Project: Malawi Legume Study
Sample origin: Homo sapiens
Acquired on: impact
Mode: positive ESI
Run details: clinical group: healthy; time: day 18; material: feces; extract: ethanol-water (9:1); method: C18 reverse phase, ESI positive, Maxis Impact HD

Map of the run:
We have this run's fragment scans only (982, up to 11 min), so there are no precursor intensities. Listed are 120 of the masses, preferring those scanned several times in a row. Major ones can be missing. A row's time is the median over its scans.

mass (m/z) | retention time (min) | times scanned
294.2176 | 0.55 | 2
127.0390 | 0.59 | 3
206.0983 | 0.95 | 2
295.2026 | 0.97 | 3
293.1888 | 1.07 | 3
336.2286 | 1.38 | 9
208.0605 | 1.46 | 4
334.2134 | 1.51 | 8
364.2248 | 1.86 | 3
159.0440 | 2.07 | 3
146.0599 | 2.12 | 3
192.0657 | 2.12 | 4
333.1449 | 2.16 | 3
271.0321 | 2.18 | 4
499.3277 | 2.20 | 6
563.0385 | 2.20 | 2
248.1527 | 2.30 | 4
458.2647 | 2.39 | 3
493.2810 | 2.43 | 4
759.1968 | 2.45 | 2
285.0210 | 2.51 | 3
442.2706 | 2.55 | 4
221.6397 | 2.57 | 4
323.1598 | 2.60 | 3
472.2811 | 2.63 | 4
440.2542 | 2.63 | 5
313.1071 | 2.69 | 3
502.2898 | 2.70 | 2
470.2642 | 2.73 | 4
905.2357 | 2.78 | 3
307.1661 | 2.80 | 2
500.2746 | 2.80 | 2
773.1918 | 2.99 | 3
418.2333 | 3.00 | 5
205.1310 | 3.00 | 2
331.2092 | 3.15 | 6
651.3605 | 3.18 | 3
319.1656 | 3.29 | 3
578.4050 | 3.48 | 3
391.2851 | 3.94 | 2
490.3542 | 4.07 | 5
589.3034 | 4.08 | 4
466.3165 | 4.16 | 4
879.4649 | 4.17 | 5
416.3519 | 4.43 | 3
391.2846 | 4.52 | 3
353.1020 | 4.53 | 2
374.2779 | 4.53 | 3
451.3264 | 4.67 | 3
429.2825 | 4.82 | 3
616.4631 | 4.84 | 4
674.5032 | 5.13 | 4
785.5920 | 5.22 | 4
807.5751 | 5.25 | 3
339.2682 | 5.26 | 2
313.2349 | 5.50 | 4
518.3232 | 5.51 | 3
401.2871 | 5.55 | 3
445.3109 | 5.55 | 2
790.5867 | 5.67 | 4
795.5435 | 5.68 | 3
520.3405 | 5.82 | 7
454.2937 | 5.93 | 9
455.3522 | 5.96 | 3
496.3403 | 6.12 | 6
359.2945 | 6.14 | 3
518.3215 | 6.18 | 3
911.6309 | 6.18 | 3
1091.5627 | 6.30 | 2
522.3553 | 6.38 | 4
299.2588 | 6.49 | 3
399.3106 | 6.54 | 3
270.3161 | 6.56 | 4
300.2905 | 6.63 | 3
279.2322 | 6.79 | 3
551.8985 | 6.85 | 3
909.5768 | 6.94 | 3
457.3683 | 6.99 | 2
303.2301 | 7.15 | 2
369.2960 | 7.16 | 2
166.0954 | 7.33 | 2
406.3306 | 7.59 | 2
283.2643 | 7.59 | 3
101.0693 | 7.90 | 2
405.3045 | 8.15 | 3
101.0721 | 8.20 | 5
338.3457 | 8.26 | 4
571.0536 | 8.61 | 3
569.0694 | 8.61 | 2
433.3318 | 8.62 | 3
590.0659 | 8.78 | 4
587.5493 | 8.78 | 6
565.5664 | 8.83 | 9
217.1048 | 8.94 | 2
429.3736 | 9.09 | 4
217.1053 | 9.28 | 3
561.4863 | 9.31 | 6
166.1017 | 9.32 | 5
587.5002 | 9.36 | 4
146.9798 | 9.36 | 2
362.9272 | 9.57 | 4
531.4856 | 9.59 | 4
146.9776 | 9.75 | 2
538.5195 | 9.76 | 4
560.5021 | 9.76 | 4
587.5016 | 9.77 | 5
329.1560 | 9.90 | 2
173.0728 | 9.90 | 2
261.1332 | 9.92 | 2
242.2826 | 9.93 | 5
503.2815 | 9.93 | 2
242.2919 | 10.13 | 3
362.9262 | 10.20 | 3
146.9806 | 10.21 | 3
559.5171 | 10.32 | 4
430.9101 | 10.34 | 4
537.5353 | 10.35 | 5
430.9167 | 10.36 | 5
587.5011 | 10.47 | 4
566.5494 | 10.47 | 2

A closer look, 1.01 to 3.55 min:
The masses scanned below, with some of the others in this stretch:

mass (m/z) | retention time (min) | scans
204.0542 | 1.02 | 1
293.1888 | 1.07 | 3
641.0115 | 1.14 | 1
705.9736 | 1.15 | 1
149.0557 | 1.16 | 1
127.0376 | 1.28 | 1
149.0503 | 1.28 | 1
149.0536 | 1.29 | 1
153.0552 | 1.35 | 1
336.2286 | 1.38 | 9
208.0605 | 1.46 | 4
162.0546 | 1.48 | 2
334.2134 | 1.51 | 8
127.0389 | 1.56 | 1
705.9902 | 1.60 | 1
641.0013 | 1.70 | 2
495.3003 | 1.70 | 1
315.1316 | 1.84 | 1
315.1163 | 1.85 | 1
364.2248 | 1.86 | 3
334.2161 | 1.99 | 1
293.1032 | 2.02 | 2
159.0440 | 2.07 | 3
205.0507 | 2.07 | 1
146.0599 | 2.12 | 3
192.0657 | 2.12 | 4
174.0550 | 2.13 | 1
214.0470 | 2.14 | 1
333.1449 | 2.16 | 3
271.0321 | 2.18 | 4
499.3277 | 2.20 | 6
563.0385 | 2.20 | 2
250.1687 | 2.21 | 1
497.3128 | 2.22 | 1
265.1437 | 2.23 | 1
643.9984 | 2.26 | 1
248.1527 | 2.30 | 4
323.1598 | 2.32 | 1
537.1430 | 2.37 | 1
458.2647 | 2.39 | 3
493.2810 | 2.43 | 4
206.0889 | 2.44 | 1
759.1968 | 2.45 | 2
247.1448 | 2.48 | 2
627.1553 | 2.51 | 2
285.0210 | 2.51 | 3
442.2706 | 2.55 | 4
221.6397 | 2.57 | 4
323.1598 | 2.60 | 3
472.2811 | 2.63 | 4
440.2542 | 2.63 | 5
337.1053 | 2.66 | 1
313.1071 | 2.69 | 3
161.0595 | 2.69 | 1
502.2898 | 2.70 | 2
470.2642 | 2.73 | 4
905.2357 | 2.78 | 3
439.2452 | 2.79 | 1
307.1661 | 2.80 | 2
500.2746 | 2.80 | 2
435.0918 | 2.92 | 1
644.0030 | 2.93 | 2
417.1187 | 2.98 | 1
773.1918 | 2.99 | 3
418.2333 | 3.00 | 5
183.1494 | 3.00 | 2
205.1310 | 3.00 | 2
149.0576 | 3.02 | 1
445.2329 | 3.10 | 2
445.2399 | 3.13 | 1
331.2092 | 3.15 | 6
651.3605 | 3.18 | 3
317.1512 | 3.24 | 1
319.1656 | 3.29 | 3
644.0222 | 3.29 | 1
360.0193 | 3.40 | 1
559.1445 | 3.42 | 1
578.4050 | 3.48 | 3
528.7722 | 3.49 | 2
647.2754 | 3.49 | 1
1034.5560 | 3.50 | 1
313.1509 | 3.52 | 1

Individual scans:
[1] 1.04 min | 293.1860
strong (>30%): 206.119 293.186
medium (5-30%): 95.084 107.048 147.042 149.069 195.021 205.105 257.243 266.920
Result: Ion C16H25N2O3+, likely [M+H]+ of C16H24N2O3; structure open.
Fragment ions: m/z 293.186 precursor | m/z 206.119 C12H16NO2+ loss of C4H9NO | m/z 107.048 C7H7O+ loss of C9H18N2O2

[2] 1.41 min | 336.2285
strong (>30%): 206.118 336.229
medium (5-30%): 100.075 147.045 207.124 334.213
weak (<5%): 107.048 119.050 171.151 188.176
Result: Best ion formula, uncertain: C18H30N3O3+.
Fragment ions: m/z 336.229 precursor | m/z 206.118 C12H16NO2+ loss of C6H14N2O | m/z 188.176 C9H22N3O+ loss of C9H8O2 | m/z 147.045 C9H7O2+ loss of C9H23N3O | m/z 119.050 C8H7O+ | m/z 107.048 C7H7O+ | m/z 100.075 C5H10NO+
Structure candidates for C18H29N3O3 [M+H]+, most likely first: CC(=O)NCCCNCCCCNC(=O)CCc1ccc(O)cc1 (in silico): 0.08 | CC(=O)NCCCCNCCCNC(=O)CCc1ccc(O)cc1 (in silico): 0.07 | not listed: 0.85

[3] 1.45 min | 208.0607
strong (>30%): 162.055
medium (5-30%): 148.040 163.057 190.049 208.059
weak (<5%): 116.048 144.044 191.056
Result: Ion C10H10NO4+, likely [M+H]+ of C10H9NO4; structure open.
Fragment ions: m/z 208.059 precursor | m/z 190.049 C10H8NO3+ loss of H2O | m/z 162.055 C9H8NO2+ loss of CH2O2 | m/z 148.040 C8H6NO2+ loss of C2H4O2
Structure candidates for C10H9NO4 [M+H]+, most likely first: 2-(6-hydroxy-2-oxo-1,3-dihydroindol-3-yl)acetic acid, O=C(O)CC1C(=O)Nc2cc(O)ccc21: 0.08 | 2-(7-hydroxy-2-oxo-1,3-dihydroindol-3-yl)acetic acid, O=C(O)CC1C(=O)Nc2c(O)cccc21: 0.07 | 2-(5-hydroxy-2-oxo-1,3-dihydroindol-3-yl)acetic acid, O=C(O)CC1C(=O)Nc2ccc(O)cc21 (in silico): 0.05 | not listed: 0.80

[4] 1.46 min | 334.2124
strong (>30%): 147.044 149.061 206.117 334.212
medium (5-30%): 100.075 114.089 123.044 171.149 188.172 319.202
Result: Ion C18H28N3O3+, likely [M+H]+ of C18H27N3O3; structure open.
Fragment ions: m/z 334.212 precursor | m/z 206.117 C12H16NO2+ loss of C6H12N2O | m/z 171.149 C9H19N2O+ loss of C9H9NO2 | m/z 147.044 C9H7O2+ loss of C9H21N3O | m/z 123.044 C7H7O2+ | m/z 100.075 C5H10NO+
Structure candidates for C18H27N3O3 [M+H]+, most likely first: CC(=O)NCCCNCCCCNC(=O)C=Cc1ccc(O)cc1 (in silico): 0.12 | CC(=O)NCCCCNCCCNC(=O)C=Cc1ccc(O)cc1 (in silico): 0.07 | not listed: 0.81

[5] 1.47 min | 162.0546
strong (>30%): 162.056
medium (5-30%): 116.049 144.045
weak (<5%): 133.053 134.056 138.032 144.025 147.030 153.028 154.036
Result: Composition C9H8NO2+; not identified further. May be an in-source fragment.
Fragment ions: m/z 162.056 precursor | m/z 144.045 C9H6NO+ loss of H2O | m/z 116.049 C8H6N+ loss of CH2O2

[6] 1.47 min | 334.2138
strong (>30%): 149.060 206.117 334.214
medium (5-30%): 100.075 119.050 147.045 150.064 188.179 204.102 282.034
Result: Ion C18H28N3O3+, likely [M+H]+ of C18H27N3O3; structure open.
Fragment ions: m/z 334.214 precursor | m/z 206.117 C12H16NO2+ loss of C6H12N2O | m/z 204.102 C12H14NO2+ loss of C6H14N2O | m/z 149.060 C9H9O2+ loss of C9H19N3O | m/z 147.045 C9H7O2+ loss of C9H21N3O | m/z 119.050 C8H7O+ | m/z 100.075 C5H10NO+
Structure candidates for C18H27N3O3 [M+H]+, most likely first: CC(=O)NCCCNCCCCNC(=O)C=Cc1ccc(O)cc1 (in silico): 0.12 | CC(=O)NCCCCNCCCNC(=O)C=Cc1ccc(O)cc1 (in silico): 0.07 | not listed: 0.81

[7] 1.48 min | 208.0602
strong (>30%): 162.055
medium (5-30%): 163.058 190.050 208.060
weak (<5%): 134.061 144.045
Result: Ion C10H10NO4+, likely [M+H]+ of C10H9NO4; structure open.
Fragment ions: m/z 208.060 precursor | m/z 190.050 C10H8NO3+ loss of H2O | m/z 162.055 C9H8NO2+ loss of CH2O2 | m/z 144.045 C9H6NO+ loss of CH2O2 + H2O
Structure candidates for C10H9NO4 [M+H]+, most likely first: 2-(6-hydroxy-2-oxo-1,3-dihydroindol-3-yl)acetic acid, O=C(O)CC1C(=O)Nc2cc(O)ccc21: 0.08 | 2-(7-hydroxy-2-oxo-1,3-dihydroindol-3-yl)acetic acid, O=C(O)CC1C(=O)Nc2c(O)cccc21: 0.07 | 2-(5-hydroxy-2-oxo-1,3-dihydroindol-3-yl)acetic acid, O=C(O)CC1C(=O)Nc2ccc(O)cc21 (in silico): 0.05 | not listed: 0.80

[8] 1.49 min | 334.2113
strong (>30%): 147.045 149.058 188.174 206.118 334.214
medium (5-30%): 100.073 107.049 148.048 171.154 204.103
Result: Ion C18H28N3O3+, likely [M+H]+ of C18H27N3O3; structure open.
Fragment ions: m/z 334.214 precursor | m/z 206.118 C12H16NO2+ loss of C6H12N2O | m/z 204.103 C12H14NO2+ loss of C6H14N2O | m/z 147.045 C9H7O2+ loss of C9H21N3O | m/z 107.049 C7H7O+
Structure candidates for C18H27N3O3 [M+H]+, most likely first: CC(=O)NCCCNCCCCNC(=O)C=Cc1ccc(O)cc1 (in silico): 0.12 | CC(=O)NCCCCNCCCNC(=O)C=Cc1ccc(O)cc1 (in silico): 0.07 | not listed: 0.81

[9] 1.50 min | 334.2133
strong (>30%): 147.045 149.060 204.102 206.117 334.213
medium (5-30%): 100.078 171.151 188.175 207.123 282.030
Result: Ion C18H28N3O3+, likely [M+H]+ of C18H27N3O3; structure open.
Fragment ions: m/z 334.213 precursor | m/z 206.117 C12H16NO2+ loss of C6H12N2O | m/z 204.102 C12H14NO2+ loss of C6H14N2O | m/z 188.175 C9H22N3O+ loss of C9H6O2 | m/z 149.060 C9H9O2+ loss of C9H19N3O | m/z 147.045 C9H7O2+ loss of C9H21N3O
Structure candidates for C18H27N3O3 [M+H]+, most likely first: CC(=O)NCCCNCCCCNC(=O)C=Cc1ccc(O)cc1 (in silico): 0.12 | CC(=O)NCCCCNCCCNC(=O)C=Cc1ccc(O)cc1 (in silico): 0.07 | not listed: 0.81

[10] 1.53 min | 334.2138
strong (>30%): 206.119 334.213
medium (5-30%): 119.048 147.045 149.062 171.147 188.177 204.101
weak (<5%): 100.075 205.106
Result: Ion C18H28N3O3+, likely [M+H]+ of C18H27N3O3; structure open.
Fragment ions: m/z 334.213 precursor | m/z 206.119 C12H16NO2+ loss of C6H12N2O | m/z 204.101 C12H14NO2+ loss of C6H14N2O | m/z 188.177 C9H22N3O+ loss of C9H6O2 | m/z 147.045 C9H7O2+ loss of C9H21N3O | m/z 119.048 C8H7O+ | m/z 100.075 C5H10NO+
Structure candidates for C18H27N3O3 [M+H]+, most likely first: CC(=O)NCCCNCCCCNC(=O)C=Cc1ccc(O)cc1 (in silico): 0.12 | CC(=O)NCCCCNCCCNC(=O)C=Cc1ccc(O)cc1 (in silico): 0.07 | not listed: 0.81

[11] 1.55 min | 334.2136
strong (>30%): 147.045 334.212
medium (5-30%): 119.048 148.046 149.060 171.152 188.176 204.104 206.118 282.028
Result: Ion C18H28N3O3+, likely [M+H]+ of C18H27N3O3; structure open.
Fragment ions: m/z 334.212 precursor | m/z 206.118 C12H16NO2+ loss of C6H12N2O | m/z 188.176 C9H22N3O+ loss of C9H6O2 | m/z 149.060 C9H9O2+ loss of C9H19N3O | m/z 147.045 C9H7O2+ loss of C9H21N3O | m/z 119.048 C8H7O+
Structure candidates for C18H27N3O3 [M+H]+, most likely first: CC(=O)NCCCNCCCCNC(=O)C=Cc1ccc(O)cc1 (in silico): 0.12 | CC(=O)NCCCCNCCCNC(=O)C=Cc1ccc(O)cc1 (in silico): 0.07 | not listed: 0.81

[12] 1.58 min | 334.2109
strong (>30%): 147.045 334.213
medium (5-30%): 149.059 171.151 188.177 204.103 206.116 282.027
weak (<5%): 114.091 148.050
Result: Ion C18H28N3O3+, likely [M+H]+ of C18H27N3O3; structure open.
Fragment ions: m/z 334.213 precursor | m/z 206.116 C12H16NO2+ loss of C6H12N2O | m/z 204.103 C12H14NO2+ loss of C6H14N2O | m/z 147.045 C9H7O2+ loss of C9H21N3O | m/z 114.091 C6H12NO+
Structure candidates for C18H27N3O3 [M+H]+, most likely first: CC(=O)NCCCNCCCCNC(=O)C=Cc1ccc(O)cc1 (in silico): 0.12 | CC(=O)NCCCCNCCCNC(=O)C=Cc1ccc(O)cc1 (in silico): 0.07 | not listed: 0.81

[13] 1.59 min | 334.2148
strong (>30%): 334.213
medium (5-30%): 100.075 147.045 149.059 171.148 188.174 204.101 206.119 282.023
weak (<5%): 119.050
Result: Ion C18H28N3O3+, likely [M+H]+ of C18H27N3O3; structure open.
Fragment ions: m/z 334.213 precursor | m/z 206.119 C12H16NO2+ loss of C6H12N2O | m/z 204.101 C12H14NO2+ loss of C6H14N2O | m/z 171.148 C9H19N2O+ loss of C9H9NO2 | m/z 149.059 C9H9O2+ loss of C9H19N3O | m/z 147.045 C9H7O2+ loss of C9H21N3O | m/z 119.050 C8H7O+ | m/z 100.075 C5H10NO+
Structure candidates for C18H27N3O3 [M+H]+, most likely first: CC(=O)NCCCNCCCCNC(=O)C=Cc1ccc(O)cc1 (in silico): 0.12 | CC(=O)NCCCCNCCCNC(=O)C=Cc1ccc(O)cc1 (in silico): 0.07 | not listed: 0.81

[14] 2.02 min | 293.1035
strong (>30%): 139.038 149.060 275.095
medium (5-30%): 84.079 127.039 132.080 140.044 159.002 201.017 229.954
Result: Ion C15H17O6+, likely [M+H]+ of C15H16O6; structure open.
Fragment ions: m/z 149.060 C9H9O2+ loss of C6H8O4 | m/z 139.038 C7H7O3+ loss of C8H10O3 | m/z 127.039 C6H7O3+ loss of C9H10O3
Structure candidates for C15H16O6 [M+H]+, most likely first: Oc1cc(O)c(CC(O)Cc2ccc(O)c(O)c2)c(O)c1: 0.10 | Oc1cc(O)cc(CC(O)Cc2c(O)cc(O)cc2O)c1: 0.10 | 2-[3-(2,4,6-trihydroxyphenyl)propyl]benzene-1,3,5-triol, Oc1cc(O)c(CCCc2c(O)cc(O)cc2O)c(O)c1: 0.05 | not listed: 0.75

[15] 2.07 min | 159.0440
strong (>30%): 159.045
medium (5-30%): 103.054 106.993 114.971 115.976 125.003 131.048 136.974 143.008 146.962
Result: Ion C10H7O2+, likely [M+H]+ of C10H6O2; structure open.

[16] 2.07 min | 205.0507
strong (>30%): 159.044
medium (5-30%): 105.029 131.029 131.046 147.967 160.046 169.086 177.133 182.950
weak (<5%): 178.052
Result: Candidate ion formulas, none certain: C11H9O4+ 0.29. Mass differences fit CH2O2 to 159.044.

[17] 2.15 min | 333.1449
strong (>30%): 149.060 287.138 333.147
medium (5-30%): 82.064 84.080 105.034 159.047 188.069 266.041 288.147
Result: Formula C17H20N2O5 ([M+H]+), rings plus double bonds: 9. No structure assigned.
Fragment ions: m/z 333.147 precursor | m/z 287.138 C16H19N2O3+ loss of CH2O2 | m/z 149.060 C9H9O2+ loss of C8H12N2O3 | m/z 105.034 C7H5O+ | m/z 84.080 C5H10N+ | m/z 82.064 C5H8N+

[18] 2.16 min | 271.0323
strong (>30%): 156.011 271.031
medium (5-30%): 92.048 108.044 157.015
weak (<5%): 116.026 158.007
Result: Neutral formula C9H10N4O2S2 ([M+H]+); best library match sulfamethizole, SMILES Cc1nnc(NS(=O)(=O)c2ccc(N)cc2)s1.
Fragment ions: m/z 271.031 precursor | m/z 156.011 C6H6NO2S+ (*S(=O)(=O)c1ccc(N)cc1) | m/z 108.044 C6H6NO+ loss of C3H5N3OS2 | m/z 92.048 C6H6N+ (*c1ccc(N)cc1)

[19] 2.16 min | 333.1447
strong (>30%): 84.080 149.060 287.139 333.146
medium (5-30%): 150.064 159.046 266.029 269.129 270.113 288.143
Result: Best ion formula, uncertain: C17H21N2O5+.
Fragment ions: m/z 333.146 precursor | m/z 287.139 C16H19N2O3+ loss of CH2O2 | m/z 270.113 C16H16NO3+ loss of CH5NO2 | m/z 269.129 C16H17N2O2+ loss of CH2O2 + H2O | m/z 149.060 C9H9O2+ loss of C8H12N2O3 | m/z 84.080 C5H10N+
Structure candidates for C17H20N2O5 [M+H]+, most likely first: CC(C)N1C(=O)C2C(c3ccccc3O)NC(C)(C(=O)O)C2C1=O: 0.19 | not listed: 0.81

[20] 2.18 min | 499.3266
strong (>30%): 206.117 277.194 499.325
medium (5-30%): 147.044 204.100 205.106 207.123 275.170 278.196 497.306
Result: Ion C28H43N4O4+, likely [M+H]+ of C28H42N4O4; structure open. Class: Phenols.
Fragment ions: m/z 499.325 precursor | m/z 277.194 C21H25+ | m/z 275.170 C11H23N4O4+ | m/z 206.117 C12H16NO2+ | m/z 147.044 C9H7O2+
Structure candidates for C28H42N4O4 [M+H]+, most likely first: O=C(CCc1ccc(O)cc1)NCCCNCCCCNCCCNC(=O)CCc1ccc(O)cc1: 0.28 | O=C(CCc1ccccc1O)NCCCNCCCCNCCCNC(=O)CCc1ccccc1O: 0.22 | not listed: 0.50

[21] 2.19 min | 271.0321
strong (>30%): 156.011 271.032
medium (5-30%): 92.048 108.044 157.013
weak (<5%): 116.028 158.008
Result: Putatively sulfamethizole (C9H10N4O2S2, [M+H]+): Cc1nnc(NS(=O)(=O)c2ccc(N)cc2)s1.
Fragment ions: m/z 271.032 precursor | m/z 158.008 C6H8NS2+ loss of C3H3N3O2 | m/z 156.011 C6H6NO2S+ (*S(=O)(=O)c1ccc(N)cc1) | m/z 116.028 C3H6N3S+ loss of C6H5NO2S | m/z 108.044 C6H6NO+ loss of C3H5N3OS2 | m/z 92.048 C6H6N+ (*c1ccc(N)cc1)

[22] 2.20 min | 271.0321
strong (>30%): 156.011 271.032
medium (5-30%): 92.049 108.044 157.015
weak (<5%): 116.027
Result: sulfamethizole, C9H10N4O2S2, [M+H]+, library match (level 2). SMILES Cc1nnc(NS(=O)(=O)c2ccc(N)cc2)s1.
Fragment ions: m/z 271.032 precursor | m/z 156.011 C6H6NO2S+ (*S(=O)(=O)c1ccc(N)cc1) | m/z 116.027 C3H6N3S+ loss of C6H5NO2S | m/z 108.044 C6H6NO+ loss of C3H5N3OS2 | m/z 92.049 C6H6N+ (*c1ccc(N)cc1)

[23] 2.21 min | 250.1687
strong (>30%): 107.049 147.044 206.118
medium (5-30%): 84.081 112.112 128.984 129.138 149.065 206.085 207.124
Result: Low-mass fragments fit 129.138 C7H17N2+, 112.112 C7H14N+, 84.081 C5H10N+.

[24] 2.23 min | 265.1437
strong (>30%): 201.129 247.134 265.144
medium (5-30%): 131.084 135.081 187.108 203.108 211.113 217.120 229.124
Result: Mass differences fit H2O to 247.134, 2 H2O to 229.124, 3 H2O to 211.113. Low-mass fragments fit 135.081 C9H11O+.

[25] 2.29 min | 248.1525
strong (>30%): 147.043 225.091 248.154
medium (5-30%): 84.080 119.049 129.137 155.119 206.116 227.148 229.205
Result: Low-mass fragments fit 155.119 C8H15N2O+, 84.080 C5H10N+.

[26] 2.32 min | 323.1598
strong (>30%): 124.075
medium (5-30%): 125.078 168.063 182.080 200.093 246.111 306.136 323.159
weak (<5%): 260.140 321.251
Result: Best ion formula, uncertain: C16H23N2O5+.
Fragment ions: m/z 323.159 precursor | m/z 306.136 C16H20NO5+ loss of NH3 | m/z 246.111 C14H16NO3+ loss of C2H7NO2 | m/z 200.093 C9H14NO4+ loss of C7H9NO | m/z 182.080 C9H12NO3+ loss of C7H11NO2 | m/z 124.075 C7H10NO+ loss of C9H13NO4

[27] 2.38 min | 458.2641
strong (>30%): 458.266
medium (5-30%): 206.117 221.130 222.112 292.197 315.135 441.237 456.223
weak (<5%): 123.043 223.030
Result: Ion C25H36N3O5+, likely [M+H]+ of C25H35N3O5; structure open. A better scan would help confirm this.
Fragment ions: m/z 458.266 precursor | m/z 441.237 C25H33N2O5+ loss of NH3 | m/z 315.135 C17H19N2O4+ loss of C8H17NO | m/z 222.112 C12H16NO3+ | m/z 221.130 C12H17N2O2+ | m/z 206.117 C12H16NO2+ | m/z 123.043 C7H7O2+
Structure candidates for C25H35N3O5 [M+H]+, most likely first: O=C(CCc1ccc(O)c(O)c1)NCCCCNCCCNC(=O)CCc1cccc(O)c1 (in silico): 0.14 | O=C(CCc1ccc(O)c(O)c1)NCCCCNCCCNC(=O)CCc1ccc(O)cc1 (in silico): 0.03 | not listed: 0.83

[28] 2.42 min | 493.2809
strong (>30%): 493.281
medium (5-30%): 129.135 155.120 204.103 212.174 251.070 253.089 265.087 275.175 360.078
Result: [M+H]+ of C28H36N4O4; a weak lead is O=C1C2c3cc(ccc3OC2c2ccc(O)cc2)C2CC(O)=NCCCN1CCCCNCCCN2 or something close to it. A better scan would help confirm this.
Fragment ions: m/z 493.281 precursor | m/z 275.175 C16H23N2O2+ | m/z 265.087 C17H13O3+ | m/z 251.070 C16H11O3+ | m/z 212.174 C11H22N3O+ | m/z 204.103 C12H14NO2+
Structure candidates for C28H36N4O4 [M+H]+, most likely first: O=C1C2c3cc(ccc3OC2c2ccc(O)cc2)C2CC(O)=NCCCN1CCCCNCCCN2: 0.34 | O=C1CC2NCCCNCCCCN(CCCN1)C(=O)C1c3c(cccc32)OC1c1ccc(O)cc1: 0.10 | O=C1CC2NCCCNCCCCN(CCCN1)C(=O)C=Cc1ccc(O)c(c1)Oc1ccc2cc1: 0.05 | not listed: 0.51

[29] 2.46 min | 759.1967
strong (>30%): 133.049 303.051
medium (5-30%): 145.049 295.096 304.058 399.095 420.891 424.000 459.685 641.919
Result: Ion C32H39O21+, likely [M+H]+ of C32H38O21; structure open.
Fragment ions: m/z 399.095 C17H19O11+ | m/z 303.051 C15H11O7+ | m/z 295.096 C18H15O4+ | m/z 145.049 C6H9O4+ | m/z 133.049 C5H9O4+

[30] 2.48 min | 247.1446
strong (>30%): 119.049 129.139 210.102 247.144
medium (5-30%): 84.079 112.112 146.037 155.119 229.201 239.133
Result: Best ion formula, uncertain: C14H19N2O2+. A better scan would help confirm this.

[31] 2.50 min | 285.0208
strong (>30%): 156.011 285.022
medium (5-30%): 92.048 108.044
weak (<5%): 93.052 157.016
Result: Likely Sulfachloropyridazine, Nc1ccc(S(=O)(=O)Nc2ccc(Cl)nn2)cc1 (C10H9ClN4O2S, [M+H]+).
Fragment ions: m/z 285.022 precursor | m/z 156.011 C6H6NO2S+ (*S(=O)(=O)c1ccc(N)cc1) | m/z 108.044 C6H6NO+ loss of C4H4ClN3OS | m/z 92.048 C6H6N+ (*c1ccc(N)cc1)
Structure candidates for C10H9ClN4O2S [M+H]+, most likely first: Sulfachloropyridazine, Nc1ccc(S(=O)(=O)Nc2ccc(Cl)nn2)cc1: 0.87 | Sulfaclozine, Nc1ccc(S(=O)(=O)Nc2cncc(Cl)n2)cc1: 0.04 | not listed: 0.09

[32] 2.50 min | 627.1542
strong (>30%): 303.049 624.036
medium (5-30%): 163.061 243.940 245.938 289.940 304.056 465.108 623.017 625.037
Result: Best ion formula, uncertain: C27H31O17+. Some main peaks are unassigned, so the spectrum may be mixed.

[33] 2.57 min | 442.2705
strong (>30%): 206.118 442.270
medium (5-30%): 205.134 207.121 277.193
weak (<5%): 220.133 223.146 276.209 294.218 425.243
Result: Ion C25H36N3O4+, likely [M+H]+ of C25H35N3O4; structure open.
Fragment ions: m/z 442.270 precursor | m/z 425.243 C25H33N2O4+ loss of NH3 | m/z 294.218 C16H28N3O2+ loss of C9H8O2 | m/z 277.193 C16H25N2O2+ loss of C9H11NO2 | m/z 220.133 C13H18NO2+ | m/z 206.118 C12H16NO2+ | m/z 205.134 C12H17N2O+
Structure candidates for C25H35N3O4 [M+H]+, most likely first: NCCCCN(CCCNC(=O)CCc1ccc(O)cc1)C(=O)CCc1ccc(O)cc1 (in silico): 0.11 | O=C(CCc1ccc(O)cc1)NCCCCNCCCNC(=O)CCc1ccc(O)cc1 (in silico): 0.05 | not listed: 0.84

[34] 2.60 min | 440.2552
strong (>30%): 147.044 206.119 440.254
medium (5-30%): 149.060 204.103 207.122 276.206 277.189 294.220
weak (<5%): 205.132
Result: Ion C25H34N3O4+, likely [M+H]+ of C25H33N3O4; structure open.
Fragment ions: m/z 440.254 precursor | m/z 276.206 C16H26N3O+ loss of C9H8O3 | m/z 206.119 C12H16NO2+ | m/z 205.132 C12H17N2O+ | m/z 204.103 C12H14NO2+ | m/z 149.060 C9H9O2+ | m/z 147.044 C9H7O2+
Structure candidates for C25H33N3O4 [M+H]+, most likely first: NCCCCN(CCCNC(=O)CCc1ccc(O)cc1)C(=O)C=Cc1ccc(O)cc1 (in silico): 0.13 | O=C(C=Cc1ccc(O)cc1)NCCCCNCCCNC(=O)CCc1ccc(O)cc1 (in silico): 0.09 | not listed: 0.78

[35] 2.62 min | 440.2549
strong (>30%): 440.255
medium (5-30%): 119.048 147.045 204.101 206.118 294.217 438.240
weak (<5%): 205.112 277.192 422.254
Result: Ion C25H34N3O4+, likely [M+H]+ of C25H33N3O4; structure open.
Fragment ions: m/z 440.255 precursor | m/z 294.217 C16H28N3O2+ loss of C9H6O2 | m/z 277.192 C16H25N2O2+ loss of C9H9NO2 | m/z 206.118 C12H16NO2+ | m/z 204.101 C12H14NO2+ | m/z 147.045 C9H7O2+ | m/z 119.048 C8H7O+

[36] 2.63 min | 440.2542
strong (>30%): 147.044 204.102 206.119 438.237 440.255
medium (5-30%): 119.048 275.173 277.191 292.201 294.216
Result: Ion C25H34N3O4+, likely [M+H]+ of C25H33N3O4; structure open.
Fragment ions: m/z 440.255 precursor | m/z 294.216 C16H28N3O2+ loss of C9H6O2 | m/z 292.201 C16H26N3O2+ loss of C9H8O2 | m/z 277.191 C16H25N2O2+ loss of C9H9NO2 | m/z 206.119 C12H16NO2+ | m/z 204.102 C12H14NO2+ | m/z 147.044 C9H7O2+

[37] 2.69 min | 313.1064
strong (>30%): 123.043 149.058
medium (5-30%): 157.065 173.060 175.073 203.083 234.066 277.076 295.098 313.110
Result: Ion C18H17O5+, likely [M+H]+ of C18H16O5; structure open.

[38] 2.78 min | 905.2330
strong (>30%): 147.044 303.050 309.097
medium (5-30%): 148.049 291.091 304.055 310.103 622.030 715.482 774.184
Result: Ion C41H45O23+, likely [M+H]+ of C41H44O23; structure open.
Fragment ions: m/z 309.097 C15H17O7+ | m/z 303.050 C15H11O7+ | m/z 291.091 C8H19O11+ | m/z 147.044 C9H7O2+

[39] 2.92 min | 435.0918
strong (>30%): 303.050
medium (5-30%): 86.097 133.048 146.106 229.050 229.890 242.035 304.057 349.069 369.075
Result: Ion C20H19O11+, likely [M+H]+ of C20H18O11; structure open.
Fragment ions: m/z 303.050 C15H11O7+ loss of C5H8O4 | m/z 229.050 C13H9O4+

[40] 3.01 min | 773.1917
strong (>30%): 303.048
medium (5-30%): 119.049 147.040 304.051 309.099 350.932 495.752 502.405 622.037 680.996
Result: Composition C36H37O19+; not identified further.
Fragment ions: m/z 309.099 C15H17O7+ | m/z 303.048 C15H11O7+ | m/z 119.049 C8H7O+
Structure candidates for C36H37O19 [M]+, most likely first: O=C(C=Cc1ccc(O)cc1)OCC1OC(Oc2cc3c(OC4OC(CO)C(O)C(O)C4O)cc(O)cc3[o+]c2-c2cc(O)c(O)c(O)c2)C(O)C(O)C1O: 0.07 | Delphinidin 3-glucoside-5-(6-(E)-p-coumaroylglucoside), O=C(C=Cc1ccc(O)cc1)OCC1OC(Oc2cc(O)cc3[o+]c(-c4cc(O)c(O)c(O)c4)c(OC4OC(CO)C(O)C(O)C4O)cc23)C(O)C(O)C1O: 0.03 | not listed: 0.90

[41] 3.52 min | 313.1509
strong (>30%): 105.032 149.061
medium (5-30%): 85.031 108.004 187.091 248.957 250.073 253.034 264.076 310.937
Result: Best ion formula, uncertain: C16H22N2NaO3+. Another ion of the same compound would help confirm this. Some main peaks are unassigned, so the spectrum may be mixed.

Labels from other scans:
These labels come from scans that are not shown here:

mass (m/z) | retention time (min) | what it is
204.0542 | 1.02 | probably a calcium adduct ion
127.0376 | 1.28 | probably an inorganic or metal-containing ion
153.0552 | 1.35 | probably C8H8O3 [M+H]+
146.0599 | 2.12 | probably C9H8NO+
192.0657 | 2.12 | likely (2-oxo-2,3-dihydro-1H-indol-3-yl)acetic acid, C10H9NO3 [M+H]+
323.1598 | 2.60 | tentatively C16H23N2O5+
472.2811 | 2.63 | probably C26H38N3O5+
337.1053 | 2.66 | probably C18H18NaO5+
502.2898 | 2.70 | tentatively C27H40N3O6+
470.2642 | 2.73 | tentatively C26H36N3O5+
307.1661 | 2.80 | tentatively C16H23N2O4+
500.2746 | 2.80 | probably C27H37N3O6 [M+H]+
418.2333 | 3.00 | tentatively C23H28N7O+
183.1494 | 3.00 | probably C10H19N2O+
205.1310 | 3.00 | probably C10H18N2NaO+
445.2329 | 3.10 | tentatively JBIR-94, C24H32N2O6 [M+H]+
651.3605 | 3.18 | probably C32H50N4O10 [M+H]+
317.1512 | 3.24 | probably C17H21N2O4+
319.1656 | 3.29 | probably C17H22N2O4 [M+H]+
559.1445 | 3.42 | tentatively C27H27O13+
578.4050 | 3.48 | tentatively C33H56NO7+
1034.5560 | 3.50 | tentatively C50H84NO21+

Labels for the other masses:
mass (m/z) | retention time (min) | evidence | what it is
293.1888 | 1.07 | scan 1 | probably C16H24N2O3 [M+H]+
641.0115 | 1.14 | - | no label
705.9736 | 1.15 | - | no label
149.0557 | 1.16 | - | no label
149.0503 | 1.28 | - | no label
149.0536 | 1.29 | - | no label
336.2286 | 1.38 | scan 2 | tentatively C18H30N3O3+
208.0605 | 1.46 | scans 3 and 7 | probably C10H9NO4 [M+H]+
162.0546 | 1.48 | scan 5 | C9H8NO2+
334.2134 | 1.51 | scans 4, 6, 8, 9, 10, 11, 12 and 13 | probably C18H27N3O3 [M+H]+
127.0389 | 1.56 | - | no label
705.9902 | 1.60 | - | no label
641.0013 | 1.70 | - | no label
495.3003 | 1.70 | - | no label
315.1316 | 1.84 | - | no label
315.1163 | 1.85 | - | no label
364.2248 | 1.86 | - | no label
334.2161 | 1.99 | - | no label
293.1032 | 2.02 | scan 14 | probably C15H16O6 [M+H]+
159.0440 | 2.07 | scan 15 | probably C10H6O2 [M+H]+
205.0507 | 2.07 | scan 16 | no label
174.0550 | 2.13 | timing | probably [M+H-H2O]+ of the molecule that gives 192.0657 (likely (2-oxo-2,3-dihydro-1H-indol-3-yl)acetic acid)
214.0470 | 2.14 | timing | probably [M+Na]+ of the molecule that gives 192.0657 (likely (2-oxo-2,3-dihydro-1H-indol-3-yl)acetic acid)
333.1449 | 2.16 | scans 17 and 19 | probably C17H20N2O5 [M+H]+
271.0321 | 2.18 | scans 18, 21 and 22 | putatively sulfamethizole, C9H10N4O2S2 [M+H]+, often an added standard
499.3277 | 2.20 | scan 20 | probably C28H42N4O4 [M+H]+
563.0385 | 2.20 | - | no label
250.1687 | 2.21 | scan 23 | no label
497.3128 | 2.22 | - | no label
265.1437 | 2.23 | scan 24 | no label
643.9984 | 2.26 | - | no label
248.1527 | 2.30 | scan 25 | no label
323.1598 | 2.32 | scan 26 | tentatively C16H23N2O5+
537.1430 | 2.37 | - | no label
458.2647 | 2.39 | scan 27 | probably C25H35N3O5 [M+H]+
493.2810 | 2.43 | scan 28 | tentatively O=C1C2c3cc(ccc3OC2c2ccc(O)cc2)C2CC(O)=NCCCN1CCCCNCCCN2 or an isomer, C28H36N4O4 [M+H]+
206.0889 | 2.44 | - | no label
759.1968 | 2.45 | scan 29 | probably C32H38O21 [M+H]+
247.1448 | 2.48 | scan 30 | tentatively C14H19N2O2+
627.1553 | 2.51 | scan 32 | tentatively C27H31O17+ (the spectrum may be mixed)
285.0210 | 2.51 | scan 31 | likely Sulfachloropyridazine, C10H9ClN4O2S [M+H]+, often an added standard
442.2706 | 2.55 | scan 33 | probably C25H35N3O4 [M+H]+
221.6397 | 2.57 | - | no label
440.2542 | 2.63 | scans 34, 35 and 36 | probably C25H33N3O4 [M+H]+
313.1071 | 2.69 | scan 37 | probably C18H16O5 [M+H]+
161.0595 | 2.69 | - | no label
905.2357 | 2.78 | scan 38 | probably C41H44O23 [M+H]+
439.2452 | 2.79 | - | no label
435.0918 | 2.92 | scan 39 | probably C20H18O11 [M+H]+
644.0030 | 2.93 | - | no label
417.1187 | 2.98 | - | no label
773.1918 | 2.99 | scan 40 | C36H37O19+
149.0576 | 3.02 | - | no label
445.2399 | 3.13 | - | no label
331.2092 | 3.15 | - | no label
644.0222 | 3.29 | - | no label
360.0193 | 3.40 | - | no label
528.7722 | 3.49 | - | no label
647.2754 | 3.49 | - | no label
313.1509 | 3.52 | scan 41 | tentatively C16H22N2NaO3+ (the spectrum may be mixed)

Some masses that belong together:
- At 2.12 min, 3 masses probably come from one molecule, likely (2-oxo-2,3-dihydro-1H-indol-3-yl)acetic acid (C10H9NO3): 192.0657 [M+H]+, 214.0470 [M+Na]+ and 174.0550 [M+H-H2O]+.